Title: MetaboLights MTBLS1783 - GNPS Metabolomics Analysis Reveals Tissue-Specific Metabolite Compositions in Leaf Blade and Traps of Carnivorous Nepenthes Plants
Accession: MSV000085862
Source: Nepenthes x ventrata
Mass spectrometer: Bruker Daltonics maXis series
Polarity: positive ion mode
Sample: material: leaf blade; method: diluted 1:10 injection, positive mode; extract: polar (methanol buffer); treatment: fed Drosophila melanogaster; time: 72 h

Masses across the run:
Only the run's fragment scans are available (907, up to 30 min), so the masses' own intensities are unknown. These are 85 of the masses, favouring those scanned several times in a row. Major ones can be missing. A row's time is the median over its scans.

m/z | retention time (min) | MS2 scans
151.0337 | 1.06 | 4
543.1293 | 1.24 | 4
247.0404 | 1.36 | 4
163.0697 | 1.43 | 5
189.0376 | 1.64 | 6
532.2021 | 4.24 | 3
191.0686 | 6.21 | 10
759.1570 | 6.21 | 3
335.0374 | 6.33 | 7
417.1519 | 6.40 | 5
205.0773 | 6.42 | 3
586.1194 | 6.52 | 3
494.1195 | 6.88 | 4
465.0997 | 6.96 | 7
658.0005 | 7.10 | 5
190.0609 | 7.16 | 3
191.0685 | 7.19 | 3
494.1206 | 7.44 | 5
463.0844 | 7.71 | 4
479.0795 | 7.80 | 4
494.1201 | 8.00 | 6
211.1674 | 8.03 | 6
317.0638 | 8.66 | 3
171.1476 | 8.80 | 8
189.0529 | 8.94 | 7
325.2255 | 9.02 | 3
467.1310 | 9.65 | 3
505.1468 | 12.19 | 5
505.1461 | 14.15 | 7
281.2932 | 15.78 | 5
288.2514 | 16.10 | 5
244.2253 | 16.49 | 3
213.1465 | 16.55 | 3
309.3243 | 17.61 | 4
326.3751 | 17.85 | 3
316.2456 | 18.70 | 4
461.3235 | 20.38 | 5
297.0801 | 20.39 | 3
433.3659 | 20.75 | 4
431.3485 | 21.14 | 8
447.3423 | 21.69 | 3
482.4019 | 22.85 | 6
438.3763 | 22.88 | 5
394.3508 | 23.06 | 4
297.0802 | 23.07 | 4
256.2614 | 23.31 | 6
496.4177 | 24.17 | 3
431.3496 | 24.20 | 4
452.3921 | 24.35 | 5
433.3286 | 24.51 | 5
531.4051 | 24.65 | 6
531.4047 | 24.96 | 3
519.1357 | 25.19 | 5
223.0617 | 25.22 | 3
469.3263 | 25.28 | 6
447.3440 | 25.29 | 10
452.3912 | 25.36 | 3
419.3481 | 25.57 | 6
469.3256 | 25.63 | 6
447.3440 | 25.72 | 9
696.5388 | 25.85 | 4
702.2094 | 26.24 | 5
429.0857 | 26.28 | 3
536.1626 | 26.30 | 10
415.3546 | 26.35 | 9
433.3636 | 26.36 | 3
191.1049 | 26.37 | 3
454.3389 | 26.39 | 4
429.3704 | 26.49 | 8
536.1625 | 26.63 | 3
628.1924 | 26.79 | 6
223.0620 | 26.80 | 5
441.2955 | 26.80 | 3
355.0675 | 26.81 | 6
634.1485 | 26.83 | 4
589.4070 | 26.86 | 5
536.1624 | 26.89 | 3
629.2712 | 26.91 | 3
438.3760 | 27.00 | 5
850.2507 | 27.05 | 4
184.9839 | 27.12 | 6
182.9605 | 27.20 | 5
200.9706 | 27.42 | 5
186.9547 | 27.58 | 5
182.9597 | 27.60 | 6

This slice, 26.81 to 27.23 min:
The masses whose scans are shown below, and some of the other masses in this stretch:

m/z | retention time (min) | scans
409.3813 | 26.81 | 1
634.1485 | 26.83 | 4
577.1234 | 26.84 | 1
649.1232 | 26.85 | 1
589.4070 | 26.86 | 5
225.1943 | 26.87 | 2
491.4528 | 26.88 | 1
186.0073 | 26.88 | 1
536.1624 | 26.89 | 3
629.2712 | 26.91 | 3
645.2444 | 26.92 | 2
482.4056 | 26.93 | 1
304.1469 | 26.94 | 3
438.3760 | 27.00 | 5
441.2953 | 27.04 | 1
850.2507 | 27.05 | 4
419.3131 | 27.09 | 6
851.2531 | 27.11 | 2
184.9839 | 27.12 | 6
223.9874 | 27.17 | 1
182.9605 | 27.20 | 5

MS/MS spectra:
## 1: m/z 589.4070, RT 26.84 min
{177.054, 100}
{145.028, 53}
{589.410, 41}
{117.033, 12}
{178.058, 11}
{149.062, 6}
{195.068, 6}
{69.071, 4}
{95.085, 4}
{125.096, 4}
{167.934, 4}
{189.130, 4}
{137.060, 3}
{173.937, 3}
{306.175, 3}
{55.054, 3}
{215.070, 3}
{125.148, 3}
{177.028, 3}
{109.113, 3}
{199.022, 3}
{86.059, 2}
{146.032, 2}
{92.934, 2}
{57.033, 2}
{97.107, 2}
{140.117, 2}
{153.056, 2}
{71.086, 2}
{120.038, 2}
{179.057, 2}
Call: Best ion formula, uncertain: C35H57O7+.
Peak assignments: 117.033 C8H5O+; 145.028 C9H5O2+; 177.054 C10H9O3+; 589.410 C35H57O7+ (precursor)

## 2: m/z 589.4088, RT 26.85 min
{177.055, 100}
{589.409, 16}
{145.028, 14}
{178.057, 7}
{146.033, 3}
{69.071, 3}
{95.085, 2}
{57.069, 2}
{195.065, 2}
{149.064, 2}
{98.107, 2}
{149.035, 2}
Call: Best ion formula, uncertain: C35H57O7+.
Peak assignments: 145.028 C9H5O2+; 177.055 C10H9O3+; 589.409 C35H57O7+ (precursor)

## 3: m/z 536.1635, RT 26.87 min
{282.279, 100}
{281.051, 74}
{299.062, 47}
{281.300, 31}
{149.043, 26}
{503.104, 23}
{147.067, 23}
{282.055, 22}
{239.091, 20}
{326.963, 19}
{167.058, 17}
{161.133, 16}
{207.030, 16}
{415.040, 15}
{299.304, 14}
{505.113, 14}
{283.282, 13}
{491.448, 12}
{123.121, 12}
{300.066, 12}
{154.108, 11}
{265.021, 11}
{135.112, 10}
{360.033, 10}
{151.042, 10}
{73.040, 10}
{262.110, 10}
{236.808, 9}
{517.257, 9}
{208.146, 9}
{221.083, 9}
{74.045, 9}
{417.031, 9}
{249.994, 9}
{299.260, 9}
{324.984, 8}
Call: Fragments with one fitting formula: 161.133 C12H17+, 135.112 C5H15N2O2+, 73.040 C2H5N2O+.

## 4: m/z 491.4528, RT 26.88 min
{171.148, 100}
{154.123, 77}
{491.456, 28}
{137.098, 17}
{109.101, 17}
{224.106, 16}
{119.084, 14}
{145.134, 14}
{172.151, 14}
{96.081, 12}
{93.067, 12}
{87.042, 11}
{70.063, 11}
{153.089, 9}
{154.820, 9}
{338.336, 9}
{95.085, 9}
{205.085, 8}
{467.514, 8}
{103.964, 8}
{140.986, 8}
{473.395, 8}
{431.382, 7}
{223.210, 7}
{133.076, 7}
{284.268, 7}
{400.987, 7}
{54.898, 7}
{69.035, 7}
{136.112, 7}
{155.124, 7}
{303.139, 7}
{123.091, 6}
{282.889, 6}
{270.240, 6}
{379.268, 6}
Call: Fragments with one fitting formula: 145.134 C7H17N2O+, 136.112 C9H14N+, 133.076 C8H9N2+, 123.091 C7H11N2+, 96.081 C6H10N+, 95.085 C7H11+.

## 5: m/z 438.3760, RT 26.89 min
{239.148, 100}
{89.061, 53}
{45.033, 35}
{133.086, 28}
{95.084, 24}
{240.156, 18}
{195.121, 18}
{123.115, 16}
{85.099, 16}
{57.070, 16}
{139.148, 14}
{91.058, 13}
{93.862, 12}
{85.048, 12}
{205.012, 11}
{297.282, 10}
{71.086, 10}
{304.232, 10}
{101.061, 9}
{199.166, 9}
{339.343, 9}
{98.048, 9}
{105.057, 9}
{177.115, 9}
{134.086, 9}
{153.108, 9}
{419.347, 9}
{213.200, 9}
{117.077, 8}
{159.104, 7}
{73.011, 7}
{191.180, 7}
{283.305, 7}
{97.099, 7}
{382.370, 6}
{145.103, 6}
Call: Best ion formula, uncertain: C23H52NO6+.
Peak assignments: 45.033 C2H5O+; 57.070 C4H9+; 71.086 C5H11+; 101.061 C5H9O2+; 139.148 C10H19+; 191.180 C14H23+; 195.121 C8H19O5+; 239.148 C10H23O6+
Chance of each structure for C23H48O6 [M+NH4]+: 2-[2-[2-[2-(2-tridecoxyethoxy)ethoxy]ethoxy]ethoxy]ethanol, CCCCCCCCCCCCCOCCOCCOCCOCCOCCO, p=38%; CCCCCCCCCC(CCC)OCCOCCOCCOCCOCCO, p=3%; none of these, p=59%

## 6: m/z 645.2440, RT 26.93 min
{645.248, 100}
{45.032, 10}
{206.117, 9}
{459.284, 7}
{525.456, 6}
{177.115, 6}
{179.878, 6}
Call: Best ion formula, uncertain: C36H38KN4O5+. Another ion of the same compound would help confirm this.
Peak assignments: 206.117 C12H16NO2+; 645.248 C36H38KN4O5+ (precursor)

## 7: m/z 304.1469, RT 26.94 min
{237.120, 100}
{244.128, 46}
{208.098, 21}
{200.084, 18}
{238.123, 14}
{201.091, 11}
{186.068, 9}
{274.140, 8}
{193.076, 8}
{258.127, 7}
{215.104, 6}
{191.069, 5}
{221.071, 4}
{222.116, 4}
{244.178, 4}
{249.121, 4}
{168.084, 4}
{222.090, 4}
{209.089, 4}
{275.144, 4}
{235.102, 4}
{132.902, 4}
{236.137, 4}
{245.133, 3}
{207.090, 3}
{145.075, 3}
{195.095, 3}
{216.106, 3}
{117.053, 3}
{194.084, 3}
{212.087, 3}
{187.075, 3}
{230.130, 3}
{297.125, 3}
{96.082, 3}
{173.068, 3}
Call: Ranked ion formulas (unconfirmed): C16H22N3OS+ 0.59. If right, neutral C16H21N3OS, [M+H]+. Assuming C16H22N3OS+: assigned ions: 200.084 C8H14N3OS+, 193.076 C13H9N2+.

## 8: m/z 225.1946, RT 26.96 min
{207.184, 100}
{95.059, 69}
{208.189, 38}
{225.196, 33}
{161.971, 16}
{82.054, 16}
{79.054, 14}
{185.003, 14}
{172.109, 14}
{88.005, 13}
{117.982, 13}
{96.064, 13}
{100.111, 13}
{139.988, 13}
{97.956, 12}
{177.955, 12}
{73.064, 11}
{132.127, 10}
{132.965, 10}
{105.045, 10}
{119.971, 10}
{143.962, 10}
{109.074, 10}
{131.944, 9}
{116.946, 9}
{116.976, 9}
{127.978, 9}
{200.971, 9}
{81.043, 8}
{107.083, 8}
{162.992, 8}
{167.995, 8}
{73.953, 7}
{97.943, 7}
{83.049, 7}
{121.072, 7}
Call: The ion is C13H25N2O+. This scan alone may not settle the call.

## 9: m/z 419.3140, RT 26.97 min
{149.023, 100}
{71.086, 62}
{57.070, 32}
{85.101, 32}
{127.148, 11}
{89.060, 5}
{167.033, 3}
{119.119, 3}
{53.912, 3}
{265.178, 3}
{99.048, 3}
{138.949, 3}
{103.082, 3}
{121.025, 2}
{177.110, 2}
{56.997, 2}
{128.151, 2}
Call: Ranked ion formulas (unconfirmed): C26H43O4+ 0.85. Assuming C26H43O4+: peaks explained: 149.023 C8H5O3+, 127.148 C9H19+, 85.101 C6H13+, 71.086 C5H11+, 57.070 C4H9+. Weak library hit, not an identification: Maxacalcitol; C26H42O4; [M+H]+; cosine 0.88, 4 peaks. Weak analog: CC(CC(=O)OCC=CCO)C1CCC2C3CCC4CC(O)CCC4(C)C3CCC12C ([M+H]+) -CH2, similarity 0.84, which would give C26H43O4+.

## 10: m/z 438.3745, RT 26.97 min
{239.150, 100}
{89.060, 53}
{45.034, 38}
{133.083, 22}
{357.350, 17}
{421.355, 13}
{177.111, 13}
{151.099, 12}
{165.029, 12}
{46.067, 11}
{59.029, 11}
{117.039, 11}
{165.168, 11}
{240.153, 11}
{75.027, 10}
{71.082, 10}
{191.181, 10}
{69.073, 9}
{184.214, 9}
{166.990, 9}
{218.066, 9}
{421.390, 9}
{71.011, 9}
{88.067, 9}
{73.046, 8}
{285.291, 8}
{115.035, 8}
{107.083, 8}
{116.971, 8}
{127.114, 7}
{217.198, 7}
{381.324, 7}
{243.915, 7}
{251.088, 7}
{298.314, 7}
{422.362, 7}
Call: Best ion formula, uncertain: C23H52NO6+. This scan alone may not settle the call.
Peak assignments: 45.034 C2H5O+; 151.099 C9H13NO+•; 239.150 C10H23O6+; 421.355 C23H49O6+ (NH3 lost)
Chance of each structure for C23H48O6 [M+NH4]+: 2-[2-[2-[2-(2-tridecoxyethoxy)ethoxy]ethoxy]ethoxy]ethanol, CCCCCCCCCCCCCOCCOCCOCCOCCOCCO, p=24%; CCCCCCCCCC(CCC)OCCOCCOCCOCCOCCO, p=4%; none of these, p=72%

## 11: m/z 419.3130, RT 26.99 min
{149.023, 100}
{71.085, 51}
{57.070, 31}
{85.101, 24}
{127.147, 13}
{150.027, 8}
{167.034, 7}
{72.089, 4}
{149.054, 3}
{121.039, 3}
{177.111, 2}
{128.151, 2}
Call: Ranked ion formulas (unconfirmed): C26H43O4+ 0.79. Assuming C26H43O4+: assigned ions: 167.034 C8H7O4+, 149.023 C8H5O3+, 127.147 C9H19+, 85.101 C6H13+, 71.085 C5H11+, 57.070 C4H9+. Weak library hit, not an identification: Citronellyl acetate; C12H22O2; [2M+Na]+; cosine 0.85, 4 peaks. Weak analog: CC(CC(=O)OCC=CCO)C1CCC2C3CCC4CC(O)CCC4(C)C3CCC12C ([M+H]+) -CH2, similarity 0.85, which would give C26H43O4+.

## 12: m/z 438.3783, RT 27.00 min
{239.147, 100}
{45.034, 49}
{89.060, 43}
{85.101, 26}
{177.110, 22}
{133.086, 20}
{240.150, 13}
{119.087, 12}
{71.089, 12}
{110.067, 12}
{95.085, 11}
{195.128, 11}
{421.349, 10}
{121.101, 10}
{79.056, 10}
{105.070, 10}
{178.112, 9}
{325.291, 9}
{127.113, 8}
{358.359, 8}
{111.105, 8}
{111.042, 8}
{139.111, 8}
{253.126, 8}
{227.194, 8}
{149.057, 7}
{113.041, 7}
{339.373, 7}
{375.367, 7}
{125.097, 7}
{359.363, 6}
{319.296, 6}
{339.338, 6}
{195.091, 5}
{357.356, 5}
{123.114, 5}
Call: Likely formula C23H48O6 ([M+NH4]+, ion C23H52NO6+). Likely class: Organooxygen compounds.
Peak assignments: 45.034 C2H5O+; 85.101 C6H13+; 95.085 C7H11+; 105.070 C8H9+; 119.087 C9H11+; 121.101 C9H13+; 127.113 C8H15O+; 139.111 C9H15O+; 239.147 C10H23O6+
Chance of each structure for C23H48O6 [M+NH4]+: 2-[2-[2-[2-(2-tridecoxyethoxy)ethoxy]ethoxy]ethoxy]ethanol, CCCCCCCCCCCCCOCCOCCOCCOCCOCCO, p=38%; CCCCCCCCCC(CCC)OCCOCCOCCOCCOCCO, p=7%; CCCCCCCCC(CCCC)OCCOCCOCCOCCOCCO, p=3%; none of these, p=52%

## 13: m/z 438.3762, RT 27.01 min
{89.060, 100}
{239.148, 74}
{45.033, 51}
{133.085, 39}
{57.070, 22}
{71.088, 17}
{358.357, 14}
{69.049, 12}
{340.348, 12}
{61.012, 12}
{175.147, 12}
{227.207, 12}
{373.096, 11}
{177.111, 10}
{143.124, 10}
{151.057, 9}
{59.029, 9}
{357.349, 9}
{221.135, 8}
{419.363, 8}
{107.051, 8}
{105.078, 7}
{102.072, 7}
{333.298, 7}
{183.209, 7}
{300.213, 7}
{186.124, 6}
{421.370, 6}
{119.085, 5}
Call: Best ion formula, uncertain: C23H52NO6+.
Peak assignments: 45.033 C2H5O+; 57.070 C4H9+; 119.085 C9H11+; 175.147 C13H19+; 239.148 C10H23O6+; 333.298 C19H41O4+
Chance of each structure for C23H48O6 [M+NH4]+: 2-[2-[2-[2-(2-tridecoxyethoxy)ethoxy]ethoxy]ethoxy]ethanol, CCCCCCCCCCCCCOCCOCCOCCOCCOCCO, p=38%; none of these, p=62%

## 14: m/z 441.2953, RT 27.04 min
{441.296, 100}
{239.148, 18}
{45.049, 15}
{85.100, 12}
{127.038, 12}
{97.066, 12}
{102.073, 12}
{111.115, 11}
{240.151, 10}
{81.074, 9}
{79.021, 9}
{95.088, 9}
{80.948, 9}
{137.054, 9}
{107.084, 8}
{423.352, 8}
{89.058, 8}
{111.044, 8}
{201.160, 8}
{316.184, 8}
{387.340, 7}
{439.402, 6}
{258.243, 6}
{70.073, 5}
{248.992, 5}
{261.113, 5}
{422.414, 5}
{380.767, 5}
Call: Best ion formula, uncertain: C26H42NaO4+. This scan alone may not settle the call.

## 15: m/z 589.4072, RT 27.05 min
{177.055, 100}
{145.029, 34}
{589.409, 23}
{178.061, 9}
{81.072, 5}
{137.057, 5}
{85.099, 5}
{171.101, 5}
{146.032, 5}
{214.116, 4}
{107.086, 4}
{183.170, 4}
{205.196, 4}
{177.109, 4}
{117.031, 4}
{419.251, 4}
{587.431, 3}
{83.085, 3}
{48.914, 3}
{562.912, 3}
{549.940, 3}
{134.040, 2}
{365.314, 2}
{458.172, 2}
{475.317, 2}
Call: Best ion formula, uncertain: C35H57O7+. This scan alone may not settle the call.
Peak assignments: 107.086 C8H11+; 145.029 C9H5O2+; 171.101 C9H15O3+; 177.055 C10H9O3+; 205.196 C15H25+; 589.409 C35H57O7+ (precursor)

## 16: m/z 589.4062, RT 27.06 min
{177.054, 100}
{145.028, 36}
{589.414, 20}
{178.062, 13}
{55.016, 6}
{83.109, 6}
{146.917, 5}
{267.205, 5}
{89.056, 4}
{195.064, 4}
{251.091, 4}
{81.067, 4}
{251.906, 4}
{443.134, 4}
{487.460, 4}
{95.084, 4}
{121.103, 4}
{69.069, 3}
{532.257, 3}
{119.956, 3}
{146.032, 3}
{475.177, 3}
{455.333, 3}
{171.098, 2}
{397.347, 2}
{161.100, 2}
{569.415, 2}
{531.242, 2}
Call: Best ion formula, uncertain: C35H57O7+. This scan alone may not settle the call.
Peak assignments: 145.028 C9H5O2+; 177.054 C10H9O3+; 178.062 C10H10O3+•; 195.064 C10H11O4+; 251.091 C13H15O5+; 589.414 C35H57O7+ (precursor)

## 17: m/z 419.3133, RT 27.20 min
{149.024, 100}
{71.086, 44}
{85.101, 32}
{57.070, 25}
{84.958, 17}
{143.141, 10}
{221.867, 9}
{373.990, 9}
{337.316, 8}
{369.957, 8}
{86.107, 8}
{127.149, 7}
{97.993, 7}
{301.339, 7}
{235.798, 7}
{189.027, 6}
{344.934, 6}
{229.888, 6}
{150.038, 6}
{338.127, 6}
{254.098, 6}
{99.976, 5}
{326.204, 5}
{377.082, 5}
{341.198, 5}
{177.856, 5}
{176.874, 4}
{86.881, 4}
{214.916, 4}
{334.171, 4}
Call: Best ion formula, uncertain: C26H43O4+.
Peak assignments: 57.070 C4H9+; 71.086 C5H11+; 85.101 C6H13+; 127.149 C9H19+; 149.024 C8H5O3+
Chance of each structure for C26H42O4 [M+H]+: Maxacalcitol, C=C1C(=CC=C2CCCC3(C)C2CCC3C(C)OCCC(C)(C)O)CC(O)CC1O, p=35%; none of these, p=65%

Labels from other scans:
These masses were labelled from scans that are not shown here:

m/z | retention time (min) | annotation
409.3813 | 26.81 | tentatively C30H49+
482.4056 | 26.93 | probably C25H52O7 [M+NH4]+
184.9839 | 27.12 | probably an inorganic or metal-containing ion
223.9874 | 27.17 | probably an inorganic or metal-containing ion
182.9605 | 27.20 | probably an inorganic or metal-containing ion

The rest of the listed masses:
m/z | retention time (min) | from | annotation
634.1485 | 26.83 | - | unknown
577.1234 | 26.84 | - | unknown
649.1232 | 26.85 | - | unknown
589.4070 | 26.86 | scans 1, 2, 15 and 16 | tentatively C35H57O7+
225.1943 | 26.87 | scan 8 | probably C13H25N2O+
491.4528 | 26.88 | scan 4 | unknown
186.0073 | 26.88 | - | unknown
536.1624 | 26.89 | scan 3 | unknown
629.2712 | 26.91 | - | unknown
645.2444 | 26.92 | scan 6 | tentatively C36H38KN4O5+
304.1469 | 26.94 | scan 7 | unknown
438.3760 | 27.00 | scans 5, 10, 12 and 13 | probably C23H48O6 [M+NH4]+
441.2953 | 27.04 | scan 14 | tentatively C26H42NaO4+
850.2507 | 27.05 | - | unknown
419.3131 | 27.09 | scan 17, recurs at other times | tentatively C26H43O4+ (perhaps background, or a peak's tail)
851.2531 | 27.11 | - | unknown